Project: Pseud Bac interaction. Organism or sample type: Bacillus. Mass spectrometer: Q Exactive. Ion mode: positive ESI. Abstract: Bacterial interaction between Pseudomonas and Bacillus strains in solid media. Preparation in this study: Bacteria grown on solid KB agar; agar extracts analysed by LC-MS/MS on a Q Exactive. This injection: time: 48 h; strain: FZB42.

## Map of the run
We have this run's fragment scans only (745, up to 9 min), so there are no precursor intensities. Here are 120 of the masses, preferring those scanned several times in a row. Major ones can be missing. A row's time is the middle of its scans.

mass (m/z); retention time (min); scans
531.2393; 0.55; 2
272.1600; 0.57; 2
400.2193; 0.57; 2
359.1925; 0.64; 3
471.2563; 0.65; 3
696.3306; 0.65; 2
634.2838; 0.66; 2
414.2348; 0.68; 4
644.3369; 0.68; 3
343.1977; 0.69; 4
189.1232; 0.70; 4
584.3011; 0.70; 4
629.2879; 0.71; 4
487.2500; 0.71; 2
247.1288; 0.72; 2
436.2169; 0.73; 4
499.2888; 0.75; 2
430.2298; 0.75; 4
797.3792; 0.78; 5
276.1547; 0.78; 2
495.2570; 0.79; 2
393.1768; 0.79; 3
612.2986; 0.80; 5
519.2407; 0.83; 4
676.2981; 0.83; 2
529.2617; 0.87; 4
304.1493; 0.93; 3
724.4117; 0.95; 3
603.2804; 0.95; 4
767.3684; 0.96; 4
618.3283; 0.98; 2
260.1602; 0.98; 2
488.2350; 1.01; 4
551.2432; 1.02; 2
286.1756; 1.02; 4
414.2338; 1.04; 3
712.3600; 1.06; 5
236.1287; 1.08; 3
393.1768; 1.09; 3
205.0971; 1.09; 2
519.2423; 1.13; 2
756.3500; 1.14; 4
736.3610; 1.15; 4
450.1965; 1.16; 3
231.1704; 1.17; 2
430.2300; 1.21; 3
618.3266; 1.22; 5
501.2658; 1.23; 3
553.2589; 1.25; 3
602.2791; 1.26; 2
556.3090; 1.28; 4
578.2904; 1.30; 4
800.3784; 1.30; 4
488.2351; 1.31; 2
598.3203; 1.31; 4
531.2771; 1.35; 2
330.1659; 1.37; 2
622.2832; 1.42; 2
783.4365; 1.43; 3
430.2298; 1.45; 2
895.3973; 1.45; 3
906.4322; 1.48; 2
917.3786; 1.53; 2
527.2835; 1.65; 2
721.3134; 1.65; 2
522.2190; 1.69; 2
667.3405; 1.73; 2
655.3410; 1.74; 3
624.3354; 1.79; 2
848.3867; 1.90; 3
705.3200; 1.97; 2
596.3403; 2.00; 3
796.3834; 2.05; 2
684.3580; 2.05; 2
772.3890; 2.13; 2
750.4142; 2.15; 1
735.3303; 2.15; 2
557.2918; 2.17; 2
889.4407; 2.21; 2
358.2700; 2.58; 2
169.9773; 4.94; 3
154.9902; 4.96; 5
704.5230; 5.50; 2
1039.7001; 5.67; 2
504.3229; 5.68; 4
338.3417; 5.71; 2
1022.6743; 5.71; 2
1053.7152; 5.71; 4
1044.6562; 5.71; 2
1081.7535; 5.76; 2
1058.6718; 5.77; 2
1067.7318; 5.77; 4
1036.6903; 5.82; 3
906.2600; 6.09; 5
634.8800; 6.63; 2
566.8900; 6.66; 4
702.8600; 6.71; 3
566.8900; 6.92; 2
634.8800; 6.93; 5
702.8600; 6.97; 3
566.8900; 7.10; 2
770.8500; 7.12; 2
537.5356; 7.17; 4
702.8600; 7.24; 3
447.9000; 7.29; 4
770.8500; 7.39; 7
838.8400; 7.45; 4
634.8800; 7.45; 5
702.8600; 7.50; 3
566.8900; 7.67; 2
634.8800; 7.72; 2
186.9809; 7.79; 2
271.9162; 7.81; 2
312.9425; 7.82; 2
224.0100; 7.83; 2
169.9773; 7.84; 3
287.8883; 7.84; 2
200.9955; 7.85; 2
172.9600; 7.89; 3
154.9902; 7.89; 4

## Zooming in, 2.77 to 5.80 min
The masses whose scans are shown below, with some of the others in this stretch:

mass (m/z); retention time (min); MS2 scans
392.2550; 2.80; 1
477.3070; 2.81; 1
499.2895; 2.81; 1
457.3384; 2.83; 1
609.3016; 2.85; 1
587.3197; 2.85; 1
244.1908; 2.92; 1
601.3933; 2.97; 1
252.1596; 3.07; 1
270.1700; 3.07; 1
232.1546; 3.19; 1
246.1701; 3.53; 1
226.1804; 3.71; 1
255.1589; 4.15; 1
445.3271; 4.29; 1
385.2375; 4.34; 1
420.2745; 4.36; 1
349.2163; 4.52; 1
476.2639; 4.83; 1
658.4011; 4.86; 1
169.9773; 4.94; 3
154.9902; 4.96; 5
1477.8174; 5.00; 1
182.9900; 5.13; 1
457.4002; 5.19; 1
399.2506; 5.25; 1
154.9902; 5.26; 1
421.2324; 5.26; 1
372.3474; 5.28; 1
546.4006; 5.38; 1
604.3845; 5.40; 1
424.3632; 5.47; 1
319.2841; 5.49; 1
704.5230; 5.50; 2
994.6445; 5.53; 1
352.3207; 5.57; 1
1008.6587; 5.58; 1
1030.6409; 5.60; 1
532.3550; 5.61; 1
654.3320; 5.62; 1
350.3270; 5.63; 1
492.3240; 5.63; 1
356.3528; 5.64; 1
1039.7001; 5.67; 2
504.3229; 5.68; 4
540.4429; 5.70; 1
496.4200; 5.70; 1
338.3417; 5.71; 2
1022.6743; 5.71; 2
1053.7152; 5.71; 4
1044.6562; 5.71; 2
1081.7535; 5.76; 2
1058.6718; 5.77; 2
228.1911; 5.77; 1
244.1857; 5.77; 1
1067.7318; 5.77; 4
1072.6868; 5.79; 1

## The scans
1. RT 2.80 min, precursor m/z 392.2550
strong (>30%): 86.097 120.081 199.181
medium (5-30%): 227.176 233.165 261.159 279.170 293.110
Ion C21H34N3O4+, likely [M+H]+ of C21H33N3O4; structure open. Class: Polypeptides.
Peak formulas, by exact mass:
- 279.170 C15H23N2O3+
- 261.159 C15H21N2O2+
- 233.165 C14H21N2O+
- 227.176 C12H23N2O2+
- 199.181 C11H23N2O+
- 120.081 C8H10N+
- 86.097 C5H12N+
Chance of each structure for C21H33N3O4 [M+H]+:
- Leu-Leu-Phe, CC(C)CC(N)C(=O)NC(CC(C)C)C(=O)NC(Cc1ccccc1)C(=O)O: 14%
- Ile-Leu-Phe, CCC(C)C(N)C(=O)NC(CC(C)C)C(=O)NC(Cc1ccccc1)C(=O)O: 5%
- Ile-Ile-Phe, CCC(C)C(N)C(=O)NC(C(=O)NC(Cc1ccccc1)C(=O)O)C(C)CC: 4%
- Leu-Ile-Phe, CCC(C)C(NC(=O)C(N)CC(C)C)C(=O)NC(Cc1ccccc1)C(=O)O: 3%
- none of these: 74%

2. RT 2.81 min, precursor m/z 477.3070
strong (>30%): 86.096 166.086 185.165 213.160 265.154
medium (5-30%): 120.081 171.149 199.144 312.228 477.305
Ion C25H41N4O5+, likely [M+H]+ of C25H40N4O5; structure open. Class: Polypeptides.
Peak formulas, by exact mass:
- 477.305 C25H41N4O5+ precursor
- 312.228 C16H30N3O3+
- 265.154 C14H21N2O3+
- 213.160 C11H21N2O2+
- 199.144 C10H19N2O2+
- 185.165 C10H21N2O+
- 171.149 C9H19N2O+
- 166.086 C9H12NO2+
- 120.081 C8H10N+
- 86.096 C5H12N+
Chance of each structure for C25H40N4O5 [M+H]+:
- CC(C)CC(N)C(=O)NC(C(=O)NC(C(=O)NC(Cc1ccccc1)C(=O)O)C(C)C)C(C)C (in silico): 11%
- CCC(C)C(N)C(=O)NC(C(=O)NC(C(=O)NC(Cc1ccccc1)C(=O)O)C(C)C)C(C)C (in silico): 7%
- none of these: 82%

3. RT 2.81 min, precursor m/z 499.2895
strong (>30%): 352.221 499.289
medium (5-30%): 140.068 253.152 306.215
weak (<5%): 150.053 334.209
Comes out with scan 2, and together they fit one molecule, C25H40N4O5, as [M+H]+ there and [M+Na]+ here. That would make the ion C25H40N4NaO5+.
Peak formulas, by exact mass:
- 499.289 C25H40N4NaO5+ precursor
- 352.221 C16H31N3NaO4+
- 334.209 C16H29N3NaO3+
- 306.215 C15H29N3NaO2+
- 253.152 C11H22N2NaO3+
- 150.053 C6H9NNaO2+
- 140.068 C5H11NNaO2+

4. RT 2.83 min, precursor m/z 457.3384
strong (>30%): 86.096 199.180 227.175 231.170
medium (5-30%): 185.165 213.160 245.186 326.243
Ion C23H45N4O5+, likely [M+H]+ of C23H44N4O5; structure open.
Peak formulas, by exact mass:
- 326.243 C17H32N3O3+
- 245.186 C12H25N2O3+
- 231.170 C11H23N2O3+
- 227.175 C12H23N2O2+
- 213.160 C11H21N2O2+
- 199.180 C11H23N2O+
- 185.165 C10H21N2O+
- 86.096 C5H12N+

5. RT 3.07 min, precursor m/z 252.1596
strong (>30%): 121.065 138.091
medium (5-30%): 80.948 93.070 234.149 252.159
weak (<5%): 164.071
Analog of 3-hydroxypentanoyl tyramine (CCC(O)CC(=O)NCCc1ccc(O)cc1); mass difference +14.0157, +CH2. 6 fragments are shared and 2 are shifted. Ion C14H22NO3+, neutral C14H21NO3. Probably one more CH2 (methylated form or homolog); the site is not known.
Peak formulas, by exact mass:
- 252.159 C14H22NO3+ precursor
- 234.149 C14H20NO2+
- 164.071 C9H10NO2+
- 138.091 C8H12NO+
- 121.065 C8H9O+
- 93.070 C7H9+

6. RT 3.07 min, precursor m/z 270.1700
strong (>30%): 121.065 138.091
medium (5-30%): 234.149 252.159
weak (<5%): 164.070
Ion C14H24NO4+, likely [M+H]+ of C14H23NO4; structure open.
Peak formulas, by exact mass:
- 252.159 C14H22NO3+
- 234.149 C14H20NO2+
- 138.091 C8H12NO+
- 121.065 C8H9O+

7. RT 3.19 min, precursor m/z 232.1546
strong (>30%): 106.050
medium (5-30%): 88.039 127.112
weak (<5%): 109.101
The ion is C11H22NO4+.
Peak formulas, by exact mass:
- 127.112 C8H15O+
- 109.101 C8H13+
- 106.050 C3H8NO3+
- 88.039 C3H6NO2+

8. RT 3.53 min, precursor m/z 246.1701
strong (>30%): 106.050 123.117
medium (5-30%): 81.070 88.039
The ion is C12H24NO4+. Class: Carboxylic acids and derivatives.
Peak formulas, by exact mass:
- 123.117 C9H15+
- 106.050 C3H8NO3+
- 88.039 C3H6NO2+
- 81.070 C6H9+

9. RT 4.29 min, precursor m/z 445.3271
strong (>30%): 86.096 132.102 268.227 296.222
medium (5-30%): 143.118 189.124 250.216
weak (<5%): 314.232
Ion formula probably C23H45N2O6+. Class: Carboxylic acids and derivatives.
Peak formulas, by exact mass:
- 314.232 C17H32NO4+
- 296.222 C17H30NO3+
- 268.227 C16H30NO2+
- 250.216 C16H28NO+
- 189.124 C8H17N2O3+
- 143.118 C7H15N2O+
- 132.102 C6H14NO2+
- 86.096 C5H12N+

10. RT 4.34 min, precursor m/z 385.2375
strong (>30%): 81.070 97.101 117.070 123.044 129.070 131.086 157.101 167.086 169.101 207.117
The ion is C24H33O4+.
Peak formulas, by exact mass:
- 207.117 C16H15+
- 169.101 C13H13+
- 167.086 C13H11+
- 157.101 C12H13+
- 131.086 C10H11+
- 129.070 C10H9+
- 123.044 C7H7O2+
- 117.070 C9H9+
- 97.101 C7H13+
- 81.070 C6H9+

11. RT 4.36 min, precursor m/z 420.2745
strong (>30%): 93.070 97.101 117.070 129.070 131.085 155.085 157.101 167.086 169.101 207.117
The ion is C24H38NO5+.
Peak formulas, by exact mass:
- 207.117 C16H15+
- 169.101 C13H13+
- 167.086 C13H11+
- 157.101 C12H13+
- 155.085 C12H11+
- 131.085 C10H11+
- 129.070 C10H9+
- 117.070 C9H9+
- 97.101 C7H13+
- 93.070 C7H9+

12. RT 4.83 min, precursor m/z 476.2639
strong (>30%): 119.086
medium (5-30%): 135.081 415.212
Candidate ion formulas, none certain: C26H38NO7+, score 0.79. Assuming C26H38NO7+: assigned ions: 415.212 C24H31O6+, 135.081 C9H11O+, 119.086 C9H11+. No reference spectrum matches.

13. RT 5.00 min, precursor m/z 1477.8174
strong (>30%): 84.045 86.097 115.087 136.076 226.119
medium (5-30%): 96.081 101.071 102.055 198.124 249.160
Ion C73H113N12O20+, likely [M+H]+ of C73H112N12O20; structure open. Class: Peptidomimetics.
Peak formulas, by exact mass:
- 249.160 C14H21N2O2+
- 226.119 C10H16N3O3+
- 198.124 C9H16N3O2+
- 136.076 C8H10NO+
- 115.087 C5H11N2O+
- 102.055 C4H8NO2+
- 101.071 C4H9N2O+
- 96.081 C6H10N+
- 86.097 C5H12N+
- 84.045 C4H6NO+

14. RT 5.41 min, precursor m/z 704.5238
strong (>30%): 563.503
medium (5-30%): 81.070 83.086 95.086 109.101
Fragments are those of a phosphatidylethanolamine. Mass fits PE 33:1, C38H74NO8P, as [M+H]+.
Peak formulas, by exact mass:
- 563.503 C36H67O4+
- 109.101 C8H13+
- 95.086 C7H11+
- 83.086 C6H11+
- 81.070 C6H9+

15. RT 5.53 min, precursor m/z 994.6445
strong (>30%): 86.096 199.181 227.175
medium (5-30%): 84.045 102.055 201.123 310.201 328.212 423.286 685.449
Ion C50H88N7O13+, likely [M+H]+ of C50H87N7O13; structure open. Class: Peptidomimetics.
Peak formulas, by exact mass:
- 310.201 C17H28NO4+
- 227.175 C12H23N2O2+
- 201.123 C9H17N2O3+
- 199.181 C11H23N2O+
- 102.055 C4H8NO2+
- 86.096 C5H12N+
- 84.045 C4H6NO+
Chance of each structure for C50H87N7O13 [M+H]+:
- CCCCCCCCCC1CC(=O)NC(CCC(=O)O)C(=O)NC(CC(C)C)C(=O)NC(CC(C)C)C(=O)NC(C(C)C)C(=O)NC(CC(=O)O)C(=O)NC(CC(C)C)C(=O)NC(CC(C)C)C(=O)O1: 23%
- Lipopeptide NO, CC(C)CCCCCCC1CC(=O)NC(CCC(=O)O)C(=O)NC(CC(C)C)C(=O)NC(CC(C)C)C(=O)NC(C(C)C)C(=O)NC(CC(=O)O)C(=O)NC(CC(C)C)C(=O)NC(CC(C)C)C(=O)O1: 20%
- none of these: 57%

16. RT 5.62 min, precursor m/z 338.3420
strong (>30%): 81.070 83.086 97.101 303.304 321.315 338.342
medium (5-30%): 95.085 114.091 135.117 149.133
The ion is C22H44NO+.
Peak formulas, by exact mass:
- 338.342 C22H44NO+ precursor
- 321.315 C22H41O+
- 303.304 C22H39+
- 149.133 C11H17+
- 135.117 C10H15+
- 114.091 C6H12NO+
- 97.101 C7H13+
- 95.085 C7H11+
- 83.086 C6H11+
- 81.070 C6H9+

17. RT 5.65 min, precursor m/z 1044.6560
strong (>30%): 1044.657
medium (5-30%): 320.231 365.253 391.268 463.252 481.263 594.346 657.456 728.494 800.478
Neutral formula C52H91N7O13 ([M+Na]+); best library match Surfactin B, SMILES CC(C)CCCCCCCCC1CC(=O)NC(CCC(=O)O)C(=O)NC(CC(C)C)C(=O)NC(CC(C)C)C(=O)NC(C(C)C)C(=O)NC(CC(=O)O)C(=O)NC(CC(C)C)C(=O)NC(CC(C)C)C(=O)O1. The spectrum does not place double bonds or branches.
Peak formulas, by exact mass:
- 1044.657 C52H91N7NaO13+ precursor
- 320.231 C16H31N3NaO2+

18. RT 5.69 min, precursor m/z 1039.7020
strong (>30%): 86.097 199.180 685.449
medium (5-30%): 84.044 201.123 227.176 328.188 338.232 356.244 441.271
Comes out with scan 17, and together they fit one molecule, C52H91N7O13, as [M+Na]+ there and [M+NH4]+ here. [M+NH4]+ of C52H91N7O13: Surfactin B, CC(C)CCCCCCCCC1CC(=O)NC(CCC(=O)O)C(=O)NC(CC(C)C)C(=O)NC(CC(C)C)C(=O)NC(C(C)C)C(=O)NC(CC(=O)O)C(=O)NC(CC(C)C)C(=O)NC(CC(C)C)C(=O)O1, or an isomer much like it. Class: Peptidomimetics.
Peak formulas, by exact mass:
- 338.232 C19H32NO4+
- 227.176 C12H23N2O2+
- 201.123 C9H17N2O3+
- 199.180 C11H23N2O+
- 86.097 C5H12N+
- 84.044 C4H6NO+
Chance of each structure for C52H91N7O13 [M+NH4]+:
- Surfactin B, CC(C)CCCCCCCCC1CC(=O)NC(CCC(=O)O)C(=O)NC(CC(C)C)C(=O)NC(CC(C)C)C(=O)NC(C(C)C)C(=O)NC(CC(=O)O)C(=O)NC(CC(C)C)C(=O)NC(CC(C)C)C(=O)O1: 17%
- Surfactin, CCCCCCCCCCCC1CC(=O)NC(CCC(=O)O)C(=O)NC(CC(C)C)C(=O)NC(CC(C)C)C(=O)NC(C(C)C)C(=O)NC(CC(=O)O)C(=O)NC(CC(C)C)C(=O)NC(CC(C)C)C(=O)O1: 9%
- CCC(C)C1NC(=O)C(CC(C)C)NC(=O)C(CC(=O)O)NC(=O)C(C(C)C)NC(=O)C(CC(C)C)NC(=O)C(CC(C)C)NC(=O)C(CCC(=O)O)NC(=O)CC(CCCCCCCCC(C)C)OC1=O: 6%
- CCC(C)CCCCCCCC1CC(=O)NC(CCC(=O)O)C(=O)NC(CC(C)C)C(=O)NC(CC(C)C)C(=O)NC(C(C)C)C(=O)NC(CC(=O)O)C(=O)NC(CC(C)C)C(=O)NC(CC(C)C)C(=O)O1: 4%
- none of these: 64%

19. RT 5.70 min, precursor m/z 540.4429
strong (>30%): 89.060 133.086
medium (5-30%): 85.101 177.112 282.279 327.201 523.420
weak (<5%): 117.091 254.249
By mass alone: 133.086 C6H13O3+, 89.060 C4H9O2+, 85.101 C6H13+. Formula: undetermined. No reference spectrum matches.

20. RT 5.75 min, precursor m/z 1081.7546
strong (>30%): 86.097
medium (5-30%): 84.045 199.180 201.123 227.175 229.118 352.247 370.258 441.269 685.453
By mass alone: 86.097 C5H12N+, 84.045 C4H6NO+. Formula: undetermined. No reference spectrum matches.

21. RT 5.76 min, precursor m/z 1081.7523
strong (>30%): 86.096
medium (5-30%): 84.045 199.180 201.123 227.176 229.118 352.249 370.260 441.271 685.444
Ion C55H101N8O13+, likely [M+NH4]+ of C55H97N7O13; structure open.
Peak formulas, by exact mass:
- 229.118 C10H17N2O4+
- 227.176 C12H23N2O2+
- 201.123 C9H17N2O3+
- 199.180 C11H23N2O+
- 86.096 C5H12N+
- 84.045 C4H6NO+

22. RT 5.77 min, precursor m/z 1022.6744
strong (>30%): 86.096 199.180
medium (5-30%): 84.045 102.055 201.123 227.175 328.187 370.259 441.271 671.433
Appears at about the same time as scan 17, and the two masses fit one molecule, C52H91N7O13, as [M+Na]+ there and [M+H]+ here. So this ion is probably C52H92N7O13+.
Peak formulas, by exact mass:
- 441.271 C21H37N4O6+
- 370.259 C20H36NO5+
- 227.175 C12H23N2O2+
- 201.123 C9H17N2O3+
- 199.180 C11H23N2O+
- 102.055 C4H8NO2+
- 86.096 C5H12N+
- 84.045 C4H6NO+
Chance of each structure for C52H91N7O13 [M+H]+:
- CC(C)CCCCCCCCCC1CC(=O)NC(CCC(=O)O)C(=O)NC(CC(C)C)C(=O)NC(CC(C)C)C(=O)NC(C(C)C)C(=O)NC(CC(=O)O)C(=O)NC(CC(C)C)C(=O)NC(C(C)C)C(=O)O1: 44%
- CCC(C)CCCCCCCCC1CC(=O)NC(CCC(=O)O)C(=O)NC(CC(C)C)C(=O)NC(CC(C)C)C(=O)NC(C(C)C)C(=O)NC(CC(=O)O)C(=O)NC(CC(C)C)C(=O)NC(C(C)C)C(=O)O1: 12%
- CCCCCCCCCCCCCC1OC(=O)C(CC(C)C)NC(=O)C(CC(C)C)NC(=O)C(CC(=O)O)NC(=O)C(C(C)C)NC(=O)C(CC(C)C)NC(=O)C(C(C)C)NC(=O)C(CCC(=O)O)NC1=O: 4%
- none of these: 40%

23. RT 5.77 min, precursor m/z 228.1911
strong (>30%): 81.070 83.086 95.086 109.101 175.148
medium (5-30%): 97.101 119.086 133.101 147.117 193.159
Formula: undetermined. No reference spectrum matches.

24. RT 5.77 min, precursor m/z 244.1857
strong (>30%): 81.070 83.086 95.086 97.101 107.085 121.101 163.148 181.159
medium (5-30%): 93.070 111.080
By mass alone: 97.101 C7H13+, 95.086 C7H11+, 83.086 C6H11+, 81.070 C6H9+. Formula: undetermined. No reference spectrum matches.

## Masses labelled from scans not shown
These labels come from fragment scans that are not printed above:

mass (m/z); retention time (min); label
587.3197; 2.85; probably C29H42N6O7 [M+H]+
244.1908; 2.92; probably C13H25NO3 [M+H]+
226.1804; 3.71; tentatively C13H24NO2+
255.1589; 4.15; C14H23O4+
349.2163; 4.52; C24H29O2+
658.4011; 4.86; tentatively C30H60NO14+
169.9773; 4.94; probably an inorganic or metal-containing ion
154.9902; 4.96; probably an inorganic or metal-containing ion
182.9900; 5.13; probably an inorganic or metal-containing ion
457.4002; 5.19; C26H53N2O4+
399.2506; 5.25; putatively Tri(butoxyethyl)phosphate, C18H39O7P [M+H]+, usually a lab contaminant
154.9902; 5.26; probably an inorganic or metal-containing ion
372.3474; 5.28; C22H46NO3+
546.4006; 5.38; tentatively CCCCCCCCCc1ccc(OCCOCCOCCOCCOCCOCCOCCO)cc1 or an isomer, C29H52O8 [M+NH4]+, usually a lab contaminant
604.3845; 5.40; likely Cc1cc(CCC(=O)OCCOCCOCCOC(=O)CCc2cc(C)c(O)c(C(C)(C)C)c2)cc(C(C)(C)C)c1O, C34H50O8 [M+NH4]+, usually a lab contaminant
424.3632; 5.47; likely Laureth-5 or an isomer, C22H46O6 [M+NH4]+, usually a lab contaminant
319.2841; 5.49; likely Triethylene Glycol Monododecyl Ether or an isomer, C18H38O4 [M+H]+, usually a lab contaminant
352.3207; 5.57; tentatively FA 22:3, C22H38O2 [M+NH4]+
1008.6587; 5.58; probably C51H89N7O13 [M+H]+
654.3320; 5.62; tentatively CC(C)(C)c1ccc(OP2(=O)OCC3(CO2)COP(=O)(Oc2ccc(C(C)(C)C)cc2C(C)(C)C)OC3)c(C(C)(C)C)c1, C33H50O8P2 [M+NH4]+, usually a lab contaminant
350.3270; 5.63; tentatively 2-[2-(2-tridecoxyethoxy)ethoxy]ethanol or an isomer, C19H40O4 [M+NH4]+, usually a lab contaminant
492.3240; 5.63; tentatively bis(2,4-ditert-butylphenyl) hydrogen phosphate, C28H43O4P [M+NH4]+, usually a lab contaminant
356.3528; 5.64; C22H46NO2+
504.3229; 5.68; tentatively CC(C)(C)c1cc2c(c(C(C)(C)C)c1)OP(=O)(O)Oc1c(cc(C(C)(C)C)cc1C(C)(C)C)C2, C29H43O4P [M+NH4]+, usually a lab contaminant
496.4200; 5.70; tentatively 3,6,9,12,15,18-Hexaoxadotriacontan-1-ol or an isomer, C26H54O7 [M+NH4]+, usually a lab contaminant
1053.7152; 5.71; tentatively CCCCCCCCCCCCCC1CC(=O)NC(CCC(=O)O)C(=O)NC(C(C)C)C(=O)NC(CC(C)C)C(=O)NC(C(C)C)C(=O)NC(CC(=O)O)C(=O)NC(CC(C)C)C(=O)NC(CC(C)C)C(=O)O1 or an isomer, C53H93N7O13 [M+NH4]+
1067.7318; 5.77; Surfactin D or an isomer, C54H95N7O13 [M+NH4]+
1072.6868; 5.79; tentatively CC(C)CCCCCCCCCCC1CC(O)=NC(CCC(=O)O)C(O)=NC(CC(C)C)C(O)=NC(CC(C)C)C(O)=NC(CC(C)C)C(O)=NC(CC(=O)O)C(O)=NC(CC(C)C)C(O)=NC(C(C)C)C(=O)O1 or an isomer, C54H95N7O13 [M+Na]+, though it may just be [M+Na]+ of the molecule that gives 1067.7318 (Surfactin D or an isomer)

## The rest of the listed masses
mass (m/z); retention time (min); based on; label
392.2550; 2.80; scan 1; probably C21H33N3O4 [M+H]+
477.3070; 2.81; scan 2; probably C25H40N4O5 [M+H]+
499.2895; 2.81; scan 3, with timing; probably [M+Na]+ of the molecule that gives 477.3070 (C25H40N4O5)
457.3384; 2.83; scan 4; probably C23H44N4O5 [M+H]+
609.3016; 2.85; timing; probably [M+Na]+ of the molecule that gives 587.3197 (C29H42N6O7)
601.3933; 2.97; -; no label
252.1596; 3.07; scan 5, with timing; probably [M+H-H2O]+ of the molecule that gives 270.1700 (C14H23NO4)
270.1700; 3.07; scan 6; probably C14H23NO4 [M+H]+
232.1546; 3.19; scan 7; C11H22NO4+
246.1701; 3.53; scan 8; C12H24NO4+
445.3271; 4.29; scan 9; tentatively C23H45N2O6+
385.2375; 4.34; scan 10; C24H33O4+
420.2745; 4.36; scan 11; C24H38NO5+
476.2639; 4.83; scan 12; no label
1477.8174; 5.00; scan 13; probably C73H112N12O20 [M+H]+
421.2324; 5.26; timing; probably [M+Na]+ of the molecule that gives 399.2506 (putatively Tri(butoxyethyl)phosphate), usually a lab contaminant
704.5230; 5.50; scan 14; PE 33:1, C38H74NO8P [M+H]+
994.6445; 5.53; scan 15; probably C50H87N7O13 [M+H]+
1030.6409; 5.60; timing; probably [M+Na]+ of the molecule that gives 1008.6587 (C51H89N7O13)
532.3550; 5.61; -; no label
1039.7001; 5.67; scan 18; Surfactin B or an isomer, C52H91N7O13 [M+NH4]+
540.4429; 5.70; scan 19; no label
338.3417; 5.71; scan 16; C22H44NO+
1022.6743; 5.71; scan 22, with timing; probably [M+H]+ of the molecule that gives 1039.7001 (Surfactin B or an isomer)
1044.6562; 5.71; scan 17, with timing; probably [M+Na]+ of the molecule that gives 1039.7001 (Surfactin B or an isomer)
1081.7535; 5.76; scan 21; probably C55H97N7O13 [M+NH4]+
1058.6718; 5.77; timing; probably [M+Na]+ of the molecule that gives 1053.7152 (C53H93N7O13)
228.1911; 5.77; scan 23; no label
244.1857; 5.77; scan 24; no label

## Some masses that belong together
- At 2.81 min, 2 masses probably come from one molecule, C25H40N4O5: 477.3070 [M+H]+ and 499.2895 [M+Na]+.
- At 2.85 min, 2 masses probably come from one molecule, C29H42N6O7: 587.3197 [M+H]+ and 609.3016 [M+Na]+.
- At 3.07 min, 2 masses probably come from one molecule, C14H23NO4: 270.1700 [M+H]+ and 252.1596 [M+H-H2O]+.
- At 5.25 min, 2 masses probably come from one molecule, putatively Tri(butoxyethyl)phosphate (C18H39O7P), usually a lab contaminant: 399.2506 [M+H]+ and 421.2324 [M+Na]+.
- At 5.58 min, 2 masses probably come from one molecule, C51H89N7O13: 1008.6587 [M+H]+ and 1030.6409 [M+Na]+.
- At 5.67 min, 3 masses probably come from one molecule, Surfactin B or an isomer (C52H91N7O13): 1039.7001 [M+NH4]+, 1022.6743 [M+H]+ and 1044.6562 [M+Na]+.
- At 5.71 min, 2 masses probably come from one molecule, tentatively CCCCCCCCCCCCCC1CC(=O)NC(CCC(=O)O)C(=O)NC(C(C)C)C(=O)NC(CC(C)C)C(=O)NC(C(C)C)C(=O)NC(CC(=O)O)C(=O)NC(CC(C)C)C(=O)NC(CC(C)C)C(=O)O1 or an isomer (C53H93N7O13): 1053.7152 [M+NH4]+ and 1058.6718 [M+Na]+.